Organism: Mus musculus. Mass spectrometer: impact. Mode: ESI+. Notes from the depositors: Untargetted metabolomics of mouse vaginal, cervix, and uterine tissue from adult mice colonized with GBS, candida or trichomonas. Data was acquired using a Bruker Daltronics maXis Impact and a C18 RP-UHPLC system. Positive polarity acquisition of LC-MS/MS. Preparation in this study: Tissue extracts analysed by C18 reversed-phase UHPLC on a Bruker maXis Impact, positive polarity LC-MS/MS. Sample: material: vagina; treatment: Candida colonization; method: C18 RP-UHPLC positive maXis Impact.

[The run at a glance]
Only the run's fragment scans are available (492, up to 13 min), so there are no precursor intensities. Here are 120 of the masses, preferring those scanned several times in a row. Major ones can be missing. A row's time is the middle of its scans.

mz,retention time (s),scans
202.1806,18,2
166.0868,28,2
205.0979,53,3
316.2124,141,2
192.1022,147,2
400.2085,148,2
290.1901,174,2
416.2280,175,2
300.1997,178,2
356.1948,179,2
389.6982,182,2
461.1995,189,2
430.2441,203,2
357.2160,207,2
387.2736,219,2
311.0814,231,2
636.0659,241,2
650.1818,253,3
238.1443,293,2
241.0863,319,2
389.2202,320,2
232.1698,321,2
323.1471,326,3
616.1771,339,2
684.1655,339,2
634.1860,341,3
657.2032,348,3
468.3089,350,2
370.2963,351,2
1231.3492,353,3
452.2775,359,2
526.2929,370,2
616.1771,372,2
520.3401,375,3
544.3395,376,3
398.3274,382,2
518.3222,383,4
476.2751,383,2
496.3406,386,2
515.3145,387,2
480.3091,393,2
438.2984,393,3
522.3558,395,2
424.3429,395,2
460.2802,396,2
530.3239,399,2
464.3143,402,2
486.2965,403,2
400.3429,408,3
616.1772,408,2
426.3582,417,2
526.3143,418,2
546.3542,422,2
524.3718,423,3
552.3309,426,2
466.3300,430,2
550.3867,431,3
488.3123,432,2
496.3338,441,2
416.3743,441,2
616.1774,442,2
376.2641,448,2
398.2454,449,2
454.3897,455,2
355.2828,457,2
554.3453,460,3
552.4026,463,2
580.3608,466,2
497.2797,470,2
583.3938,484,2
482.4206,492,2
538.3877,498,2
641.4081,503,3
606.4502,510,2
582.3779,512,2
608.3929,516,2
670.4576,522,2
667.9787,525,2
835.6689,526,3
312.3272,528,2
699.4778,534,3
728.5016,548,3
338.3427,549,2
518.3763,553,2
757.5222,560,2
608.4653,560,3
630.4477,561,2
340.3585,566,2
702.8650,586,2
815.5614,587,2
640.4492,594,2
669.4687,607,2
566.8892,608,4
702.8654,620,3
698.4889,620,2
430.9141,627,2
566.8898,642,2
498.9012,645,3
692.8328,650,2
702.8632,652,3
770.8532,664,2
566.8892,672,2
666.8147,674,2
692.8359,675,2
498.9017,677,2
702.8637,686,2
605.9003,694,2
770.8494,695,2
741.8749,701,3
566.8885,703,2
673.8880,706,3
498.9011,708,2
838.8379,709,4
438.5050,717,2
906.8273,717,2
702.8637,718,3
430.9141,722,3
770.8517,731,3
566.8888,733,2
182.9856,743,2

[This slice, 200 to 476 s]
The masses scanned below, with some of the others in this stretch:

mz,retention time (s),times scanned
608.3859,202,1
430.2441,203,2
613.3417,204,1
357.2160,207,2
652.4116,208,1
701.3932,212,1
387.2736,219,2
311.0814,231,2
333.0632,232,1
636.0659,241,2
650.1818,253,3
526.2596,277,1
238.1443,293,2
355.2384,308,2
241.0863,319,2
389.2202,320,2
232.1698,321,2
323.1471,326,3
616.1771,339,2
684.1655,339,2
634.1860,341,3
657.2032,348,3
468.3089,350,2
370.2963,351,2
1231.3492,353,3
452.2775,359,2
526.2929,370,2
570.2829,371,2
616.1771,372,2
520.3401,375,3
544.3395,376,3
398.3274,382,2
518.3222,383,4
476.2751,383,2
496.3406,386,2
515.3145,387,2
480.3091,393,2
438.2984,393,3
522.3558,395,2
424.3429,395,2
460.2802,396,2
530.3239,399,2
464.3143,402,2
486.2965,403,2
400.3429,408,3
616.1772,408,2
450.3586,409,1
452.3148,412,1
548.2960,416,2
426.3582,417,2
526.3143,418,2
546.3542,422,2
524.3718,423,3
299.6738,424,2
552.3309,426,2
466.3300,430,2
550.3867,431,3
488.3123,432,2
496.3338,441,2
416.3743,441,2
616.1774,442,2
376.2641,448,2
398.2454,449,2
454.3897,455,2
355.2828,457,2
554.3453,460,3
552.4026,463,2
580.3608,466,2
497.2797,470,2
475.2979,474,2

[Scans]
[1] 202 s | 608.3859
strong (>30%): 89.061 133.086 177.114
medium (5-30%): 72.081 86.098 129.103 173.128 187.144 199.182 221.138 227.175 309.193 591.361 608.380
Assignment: [M+NH4]+ of C26H54O14; best candidate, uncertain: HO-PEG13-OH, OCCOCCOCCOCCOCCOCCOCCOCCOCCOCCOCCOCCOCCO. Class: Organooxygen compounds. This scan alone may not settle the call.
Structure candidates for C26H54O14 [M+NH4]+, most likely first: HO-PEG13-OH, OCCOCCOCCOCCOCCOCCOCCOCCOCCOCCOCCOCCOCCO (0.67); other (0.33)
Fragment ions: 608.380 C26H58NO14+ precursor; 591.361 C26H55O14+; 309.193 C14H29O7+; 221.138 C10H21O5+; 133.086 C6H13O3+; 89.061 C4H9O2+

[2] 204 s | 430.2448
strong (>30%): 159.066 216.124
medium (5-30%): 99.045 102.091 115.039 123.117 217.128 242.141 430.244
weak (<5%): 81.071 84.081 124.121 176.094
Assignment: Likely COC(=O)CCC(=O)OCCN1C(C)(C)CC(OC(=O)CCC(=O)OC)CC1(C)C (C21H35NO8, [M+H]+). Class: Carboxylic acids and derivatives.
Structure candidates for C21H35NO8 [M+H]+, most likely first: COC(=O)CCC(=O)OCCN1C(C)(C)CC(OC(=O)CCC(=O)OC)CC1(C)C (0.78); other (0.22)
Fragment ions: 430.244 C21H36NO8+ precursor; 216.124 C10H18NO4+; 159.066 C7H11O4+; 123.117 C9H15+; 115.039 C5H7O3+; 102.091 C5H12NO+; 99.045 C5H7O2+; 81.071 C6H9+

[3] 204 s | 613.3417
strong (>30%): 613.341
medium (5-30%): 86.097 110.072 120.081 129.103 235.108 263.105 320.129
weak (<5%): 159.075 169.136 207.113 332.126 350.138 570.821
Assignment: Comes out with scan 1, and together they fit one molecule, C26H54O14, as [M+NH4]+ there and [M+Na]+ here. From this scan alone: Fragments with one fitting formula: 129.103 C6H13N2O+, 120.081 C8H10N+, 86.097 C5H12N+. Commonly read as 120.081 (phenylalanine immonium), 86.097 (leucine or isoleucine immonium), though other structures fit. No confident formula. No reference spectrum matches.

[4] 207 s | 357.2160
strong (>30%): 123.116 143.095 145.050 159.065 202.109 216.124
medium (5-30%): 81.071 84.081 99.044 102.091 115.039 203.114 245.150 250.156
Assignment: Probably not a sample metabolite as such: magnesium adduct ion, MgC17H34N2O2Cl+.

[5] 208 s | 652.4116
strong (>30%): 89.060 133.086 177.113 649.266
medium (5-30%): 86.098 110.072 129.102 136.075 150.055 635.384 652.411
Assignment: [M+NH4]+ of C28H58O15; best candidate, uncertain: HO-PEG14-OH, OCCOCCOCCOCCOCCOCCOCCOCCOCCOCCOCCOCCOCCOCCO. Class: Organooxygen compounds.
Structure candidates for C28H58O15 [M+NH4]+, most likely first: HO-PEG14-OH, OCCOCCOCCOCCOCCOCCOCCOCCOCCOCCOCCOCCOCCOCCO (0.67); other (0.33)
Fragment ions: 652.411 C28H62NO15+ precursor; 635.384 C28H59O15+; 177.113 C8H17O4+; 150.055 C8H8NO2+; 133.086 C6H13O3+; 89.060 C4H9O2+

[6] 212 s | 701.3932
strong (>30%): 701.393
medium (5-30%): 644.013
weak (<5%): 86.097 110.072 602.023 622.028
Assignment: Fragments with one fitting formula: 110.072 C5H8N3+, 86.097 C5H12N+. Commonly read as 110.072 (histidine immonium), 86.097 (leucine or isoleucine immonium), though other structures fit. No confident formula. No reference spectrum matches.

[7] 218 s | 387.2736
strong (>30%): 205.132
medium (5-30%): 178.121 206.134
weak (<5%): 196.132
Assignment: The ion is C20H36N4NaO2+.
Fragment ions: 205.132 C10H18N2NaO+; 178.121 C9H17NNaO+

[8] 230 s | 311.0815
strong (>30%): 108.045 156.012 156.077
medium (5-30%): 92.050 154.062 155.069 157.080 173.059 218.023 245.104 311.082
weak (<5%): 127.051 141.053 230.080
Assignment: The ion is C12H15N4O4S+. Class: Benzene and substituted derivatives.
Fragment ions: 311.082 C12H15N4O4S+ precursor; 245.104 C12H13N4O2+; 218.023 C6H8N3O4S+; 156.077 C6H10N3O2+; 156.012 C6H6NO2S+; 154.062 C6H8N3O2+; 108.045 C6H6NO+; 92.050 C6H6N+

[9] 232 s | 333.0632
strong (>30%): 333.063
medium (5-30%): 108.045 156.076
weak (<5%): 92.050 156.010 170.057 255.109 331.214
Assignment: C12H14N4NaO4S+; most likely C12H14N4O4S as [M+Na]+. No structure assigned.
Structure candidates for C12H14N4O4S [M+Na]+, most likely first: Sulfadimethoxine, COc1cc(NS(=O)(=O)c2ccc(N)cc2)nc(OC)n1 (0.23); Sulfadoxine, COc1ncnc(NS(=O)(=O)c2ccc(N)cc2)c1OC (0.14); other (0.63)
Fragment ions: 333.063 C12H14N4NaO4S+ precursor; 108.045 C6H6NO+; 92.050 C6H6N+

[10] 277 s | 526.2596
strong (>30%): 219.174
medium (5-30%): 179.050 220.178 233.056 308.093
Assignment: C25H40N3O7S+; most likely C25H39N3O7S as [M+H]+. No structure assigned. Class: Carboxylic acids and derivatives.
Fragment ions: 233.056 C11H9N2O4+; 219.174 C15H23O+; 179.050 C13H7O+

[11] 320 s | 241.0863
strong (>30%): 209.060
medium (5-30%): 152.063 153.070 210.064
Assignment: [M+H]+, C15H12O3, COC(=O)c1ccccc1C(=O)c1ccccc1, Methyl 2-benzoylbenzoate [level 2].
Fragment ions: 209.060 C14H9O2+; 153.070 C12H9+; 152.063 C12H8+•

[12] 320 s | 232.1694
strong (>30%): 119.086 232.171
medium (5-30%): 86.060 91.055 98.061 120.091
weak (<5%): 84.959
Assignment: C15H22NO+; most likely C15H21NO as [M+H]+. No structure assigned. Class: Benzene and substituted derivatives.
Fragment ions: 232.171 C15H22NO+ precursor; 119.086 C9H11+; 98.061 C5H8NO+; 91.055 C7H7+; 86.060 C4H8NO+

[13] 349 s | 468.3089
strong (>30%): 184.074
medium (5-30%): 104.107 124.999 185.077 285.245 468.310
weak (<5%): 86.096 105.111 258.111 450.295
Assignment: Fragments are those of a lysophosphatidylcholine. Mass fits LPC 14:0, C22H46NO7P, as [M+H]+.
Fragment ions: 468.310 C22H47NO7P+ precursor; 184.074 C5H15NO4P+; 124.999 C2H6O4P+; 104.107 C5H14NO+; 86.096 C5H12N+

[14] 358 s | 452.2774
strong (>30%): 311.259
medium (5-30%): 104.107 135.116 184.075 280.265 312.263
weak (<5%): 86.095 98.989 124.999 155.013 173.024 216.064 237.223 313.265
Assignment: The ion is C21H43NO7P+. Class: Glycerophospholipids.
Fragment ions: 311.259 C19H35O3+; 280.265 C18H34NO+; 184.075 C5H15NO4P+; 104.107 C5H14NO+

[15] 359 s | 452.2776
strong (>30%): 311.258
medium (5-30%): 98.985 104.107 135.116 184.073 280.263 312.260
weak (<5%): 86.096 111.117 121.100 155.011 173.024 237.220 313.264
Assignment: The ion is C21H43NO7P+. Class: Glycerophospholipids.
Fragment ions: 311.258 C19H35O3+; 280.263 C18H34NO+; 184.073 C5H15NO4P+; 155.011 C3H8O5P+; 135.116 C10H15+; 104.107 C5H14NO+; 98.985 H4O4P+

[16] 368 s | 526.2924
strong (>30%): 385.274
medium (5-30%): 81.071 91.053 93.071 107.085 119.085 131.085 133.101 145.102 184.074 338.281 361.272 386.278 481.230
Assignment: The ion is C27H45NO7P+. Class: Glycerophospholipids.
Fragment ions: 385.274 C25H37O3+; 184.074 C5H15NO4P+; 145.102 C11H13+; 133.101 C10H13+; 131.085 C10H11+; 119.085 C9H11+; 93.071 C7H9+; 81.071 C6H9+

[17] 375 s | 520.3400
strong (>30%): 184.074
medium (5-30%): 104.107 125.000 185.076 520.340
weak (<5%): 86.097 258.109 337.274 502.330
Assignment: [M+H]+ of LPC 18:2, C26H50NO7P (rule-based lipid annotation).
Fragment ions: 520.340 C26H51NO7P+ precursor; 184.074 C5H15NO4P+; 125.000 C2H6O4P+; 104.107 C5H14NO+; 86.097 C5H12N+

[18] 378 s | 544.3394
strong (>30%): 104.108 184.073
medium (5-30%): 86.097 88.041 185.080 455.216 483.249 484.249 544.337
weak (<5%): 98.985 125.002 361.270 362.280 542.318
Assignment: Fragments are those of a lysophosphatidylcholine. Mass fits LPC 20:4, C28H50NO7P, as [M+H]+.
Fragment ions: 544.337 C28H51NO7P+ precursor; 184.073 C5H15NO4P+; 104.108 C5H14NO+; 98.985 H4O4P+; 86.097 C5H12N+

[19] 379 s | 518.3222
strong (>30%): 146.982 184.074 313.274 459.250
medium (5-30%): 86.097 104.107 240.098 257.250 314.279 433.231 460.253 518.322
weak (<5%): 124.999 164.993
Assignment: Level 3: C24H50NO7P | [M+Na]+ | LPC 16:0 or isomer. Belongs to lysophosphatidylcholine.
Fragment ions: 518.322 C24H50NNaO7P+ precursor; 459.250 C21H41NaO7P+; 313.274 C19H37O3+; 146.982 C2H5NaO4P+; 104.107 C5H14NO+; 86.097 C5H12N+

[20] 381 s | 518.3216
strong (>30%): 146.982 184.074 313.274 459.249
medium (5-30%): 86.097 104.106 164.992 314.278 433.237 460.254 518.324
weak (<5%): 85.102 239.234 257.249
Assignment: [M+Na]+ of C24H50NO7P. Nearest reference: LPC 16:0; the fit is partial. (lysophosphatidylcholine).
Fragment ions: 518.324 C24H50NNaO7P+ precursor; 459.249 C21H41NaO7P+; 313.274 C19H37O3+; 146.982 C2H5NaO4P+; 104.106 C5H14NO+; 86.097 C5H12N+; 85.102 C6H13+

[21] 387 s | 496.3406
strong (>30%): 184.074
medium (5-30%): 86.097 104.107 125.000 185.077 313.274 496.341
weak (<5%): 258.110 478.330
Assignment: Comes out with scan 19, and together they fit one molecule, C24H50NO7P, as [M+Na]+ there and [M+H]+ here. Lipid: LPC 16:0 (C24H50NO7P, [M+H]+).
Fragment ions: 496.341 C24H51NO7P+ precursor; 313.274 C19H37O3+; 184.074 C5H15NO4P+; 125.000 C2H6O4P+; 104.107 C5H14NO+; 86.097 C5H12N+

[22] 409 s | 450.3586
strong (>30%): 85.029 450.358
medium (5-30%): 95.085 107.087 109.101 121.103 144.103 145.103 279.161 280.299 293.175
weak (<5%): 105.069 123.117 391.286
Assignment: Level 3: CAR 20:3 | C27H47NO4 | [M+H]+.
Fragment ions: 450.358 C27H48NO4+ precursor; 391.286 C24H39O4+; 293.175 C17H25O4+; 279.161 C16H23O4+; 123.117 C9H15+; 109.101 C8H13+; 95.085 C7H11+; 85.029 C4H5O2+

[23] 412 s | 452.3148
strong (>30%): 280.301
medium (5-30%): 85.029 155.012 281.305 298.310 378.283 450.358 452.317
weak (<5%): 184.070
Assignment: Lipid LPE O-17:1 (C22H46NO6P, [M+H]+); chains and positions are not fixed.
Fragment ions: 452.317 C22H47NO6P+ precursor; 298.310 C19H40NO+; 280.301 C19H38N+; 155.012 C3H8O5P+; 85.029 C4H5O2+

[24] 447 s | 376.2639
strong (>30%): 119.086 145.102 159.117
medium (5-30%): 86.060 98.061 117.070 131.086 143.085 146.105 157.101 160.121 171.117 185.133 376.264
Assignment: Ion formula probably C26H34NO+.
Fragment ions: 376.264 C26H34NO+ precursor; 185.133 C14H17+; 171.117 C13H15+; 159.117 C12H15+; 157.101 C12H13+; 145.102 C11H13+; 143.085 C11H11+; 131.086 C10H11+; 119.086 C9H11+; 117.070 C9H9+; 98.061 C5H8NO+; 86.060 C4H8NO+

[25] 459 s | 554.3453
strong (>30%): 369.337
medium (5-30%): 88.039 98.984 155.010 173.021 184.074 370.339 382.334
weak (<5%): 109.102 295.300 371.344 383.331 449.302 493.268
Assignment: Likely the lipid LPS 20:0 (C26H52NO9P, [M+H]+).
Fragment ions: 449.302 C23H46O6P+; 382.334 C23H44NO3+; 369.337 C23H45O3+; 184.074 C5H15NO4P+; 173.021 C3H10O6P+; 155.010 C3H8O5P+; 98.984 H4O4P+; 88.039 C3H6NO2+

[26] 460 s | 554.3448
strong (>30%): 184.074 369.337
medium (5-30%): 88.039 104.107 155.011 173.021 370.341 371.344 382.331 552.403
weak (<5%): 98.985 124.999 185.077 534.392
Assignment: A weak lead: LPS 20:0, C26H52NO9P, [M+H]+.
Fragment ions: 382.331 C23H44NO3+; 369.337 C23H45O3+; 184.074 C5H15NO4P+; 173.021 C3H10O6P+; 155.011 C3H8O5P+; 104.107 C5H14NO+; 98.985 H4O4P+; 88.039 C3H6NO2+

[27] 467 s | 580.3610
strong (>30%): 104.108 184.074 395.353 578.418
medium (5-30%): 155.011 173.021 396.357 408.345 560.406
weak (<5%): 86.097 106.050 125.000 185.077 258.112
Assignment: A weak lead: LPS 22:1, C28H54NO9P, [M+H]+.
Fragment ions: 395.353 C25H47O3+; 184.074 C5H15NO4P+; 173.021 C3H10O6P+; 155.011 C3H8O5P+; 125.000 C2H6O4P+; 106.050 C3H8NO3+; 104.108 C5H14NO+; 86.097 C5H12N+

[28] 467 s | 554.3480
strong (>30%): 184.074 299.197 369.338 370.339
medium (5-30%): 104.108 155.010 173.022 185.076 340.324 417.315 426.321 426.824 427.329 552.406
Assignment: A weak lead: LPS 20:0, C26H52NO9P, [M+H]+. This scan alone may not settle the call.
Fragment ions: 417.315 C23H46O4P+; 369.338 C23H45O3+; 184.074 C5H15NO4P+; 173.022 C3H10O6P+; 155.010 C3H8O5P+

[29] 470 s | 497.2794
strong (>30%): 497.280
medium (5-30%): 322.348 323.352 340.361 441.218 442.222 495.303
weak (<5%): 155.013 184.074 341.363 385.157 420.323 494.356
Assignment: Ion formula probably C24H41N4O5S+. This scan alone may not settle the call.

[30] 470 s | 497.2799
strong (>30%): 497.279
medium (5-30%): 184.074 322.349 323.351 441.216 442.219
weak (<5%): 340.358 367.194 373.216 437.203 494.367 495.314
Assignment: Ion formula probably C24H41N4O5S+. This scan alone may not settle the call.

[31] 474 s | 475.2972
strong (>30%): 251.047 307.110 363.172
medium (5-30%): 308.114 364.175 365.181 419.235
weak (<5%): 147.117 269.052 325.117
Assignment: C28H44O4P+; most likely C28H43O4P as [M+H]+. No structure assigned. Class: Organic phosphoric acids and derivatives.
Fragment ions: 419.235 C24H36O4P+; 363.172 C20H28O4P+; 307.110 C16H20O4P+; 251.047 C12H12O4P+; 147.117 C11H15+

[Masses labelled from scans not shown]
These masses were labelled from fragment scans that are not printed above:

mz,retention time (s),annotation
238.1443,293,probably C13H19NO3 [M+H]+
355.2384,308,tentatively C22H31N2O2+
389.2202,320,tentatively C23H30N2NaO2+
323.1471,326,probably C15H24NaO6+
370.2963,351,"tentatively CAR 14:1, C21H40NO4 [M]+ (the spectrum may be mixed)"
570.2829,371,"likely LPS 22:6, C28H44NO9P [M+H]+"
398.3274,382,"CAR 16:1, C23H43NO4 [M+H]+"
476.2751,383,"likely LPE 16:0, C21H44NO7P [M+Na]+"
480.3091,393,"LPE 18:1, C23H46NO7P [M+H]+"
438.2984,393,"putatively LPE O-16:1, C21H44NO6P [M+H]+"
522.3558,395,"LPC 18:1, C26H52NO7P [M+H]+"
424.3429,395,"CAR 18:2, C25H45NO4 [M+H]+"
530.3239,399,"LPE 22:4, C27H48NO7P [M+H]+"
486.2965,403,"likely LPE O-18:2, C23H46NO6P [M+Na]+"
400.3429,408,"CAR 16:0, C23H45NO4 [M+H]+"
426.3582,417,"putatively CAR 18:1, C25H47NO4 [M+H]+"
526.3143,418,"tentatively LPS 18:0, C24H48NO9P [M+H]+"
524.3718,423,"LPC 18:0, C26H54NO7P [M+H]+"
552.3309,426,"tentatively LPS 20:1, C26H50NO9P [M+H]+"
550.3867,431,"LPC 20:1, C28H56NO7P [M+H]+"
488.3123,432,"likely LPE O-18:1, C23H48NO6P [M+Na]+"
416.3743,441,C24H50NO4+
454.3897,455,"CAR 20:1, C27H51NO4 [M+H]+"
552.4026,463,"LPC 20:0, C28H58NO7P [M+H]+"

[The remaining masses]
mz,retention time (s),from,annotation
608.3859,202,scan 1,"tentatively HO-PEG13-OH, C26H54O14 [M+NH4]+, usually a lab contaminant"
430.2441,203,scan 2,"likely COC(=O)CCC(=O)OCCN1C(C)(C)CC(OC(=O)CCC(=O)OC)CC1(C)C, C21H35NO8 [M+H]+, usually a lab contaminant"
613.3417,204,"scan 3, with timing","probably [M+Na]+ of the molecule that gives 608.3859 (tentatively HO-PEG13-OH), usually a lab contaminant"
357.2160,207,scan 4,probably a magnesium adduct ion
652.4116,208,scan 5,"tentatively HO-PEG14-OH, C28H58O15 [M+NH4]+, usually a lab contaminant"
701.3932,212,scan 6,unknown
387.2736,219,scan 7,C20H36N4NaO2+
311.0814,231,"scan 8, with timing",probably [M+H]+ of the molecule that gives 333.0632 (C12H14N4O4S)
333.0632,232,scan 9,probably C12H14N4O4S [M+Na]+
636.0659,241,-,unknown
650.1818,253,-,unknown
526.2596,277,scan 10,probably C25H39N3O7S [M+H]+
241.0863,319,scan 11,"putatively Methyl 2-benzoylbenzoate, C15H12O3 [M+H]+, usually a lab contaminant"
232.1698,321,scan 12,probably C15H21NO [M+H]+
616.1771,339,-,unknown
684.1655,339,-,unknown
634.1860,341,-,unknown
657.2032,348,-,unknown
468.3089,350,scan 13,"LPC 14:0, C22H46NO7P [M+H]+"
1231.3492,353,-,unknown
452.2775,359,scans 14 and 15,C21H43NO7P+
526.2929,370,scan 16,C27H45NO7P+
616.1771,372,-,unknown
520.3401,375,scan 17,"LPC 18:2, C26H50NO7P [M+H]+"
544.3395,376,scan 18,"LPC 20:4, C28H50NO7P [M+H]+"
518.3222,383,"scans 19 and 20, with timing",probably [M+Na]+ of the molecule that gives 496.3406 (LPC 16:0)
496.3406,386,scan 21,"LPC 16:0, C24H50NO7P [M+H]+"
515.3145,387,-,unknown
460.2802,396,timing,probably [M+Na]+ of the molecule that gives 438.2984 (putatively LPE O-16:1)
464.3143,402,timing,probably [M+H]+ of the molecule that gives 486.2965 (likely LPE O-18:2)
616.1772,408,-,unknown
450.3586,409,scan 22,"CAR 20:3, C27H47NO4 [M+H]+"
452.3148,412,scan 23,"LPE O-17:1, C22H46NO6P [M+H]+"
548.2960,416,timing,probably [M+Na]+ of the molecule that gives 526.3143 (tentatively LPS 18:0)
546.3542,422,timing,probably [M+Na]+ of the molecule that gives 524.3718 (LPC 18:0)
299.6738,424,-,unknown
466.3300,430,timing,probably [M+H]+ of the molecule that gives 488.3123 (likely LPE O-18:1)
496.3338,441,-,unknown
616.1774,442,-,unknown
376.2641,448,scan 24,tentatively C26H34NO+
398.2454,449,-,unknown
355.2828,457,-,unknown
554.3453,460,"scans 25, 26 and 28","likely LPS 20:0, C26H52NO9P [M+H]+"
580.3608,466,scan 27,"tentatively LPS 22:1, C28H54NO9P [M+H]+"
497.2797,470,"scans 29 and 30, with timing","tentatively C24H41N4O5S+, though it may just be [M+Na]+ of the molecule that gives 475.2979 (C28H43O4P)"
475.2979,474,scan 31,probably C28H43O4P [M+H]+

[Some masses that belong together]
- At 202 s, 2 masses probably come from one molecule, tentatively HO-PEG13-OH (C26H54O14), usually a lab contaminant: 608.3859 [M+NH4]+ and 613.3417 [M+Na]+.
- At 232 s, 2 masses probably come from one molecule, C12H14N4O4S: 333.0632 [M+Na]+ and 311.0814 [M+H]+.
- At 386 s, 2 masses probably come from one molecule, LPC 16:0 (C24H50NO7P): 496.3406 [M+H]+ and 518.3222 [M+Na]+.
- At 393 s, 2 masses probably come from one molecule, putatively LPE O-16:1 (C21H44NO6P): 438.2984 [M+H]+ and 460.2802 [M+Na]+.
- At 403 s, 2 masses probably come from one molecule, likely LPE O-18:2 (C23H46NO6P): 486.2965 [M+Na]+ and 464.3143 [M+H]+.
- At 418 s, 2 masses probably come from one molecule, tentatively LPS 18:0 (C24H48NO9P): 526.3143 [M+H]+ and 548.2960 [M+Na]+.
- At 423 s, 2 masses probably come from one molecule, LPC 18:0 (C26H54NO7P): 524.3718 [M+H]+ and 546.3542 [M+Na]+.
- At 432 s, 2 masses probably come from one molecule, likely LPE O-18:1 (C23H48NO6P): 488.3123 [M+Na]+ and 466.3300 [M+H]+.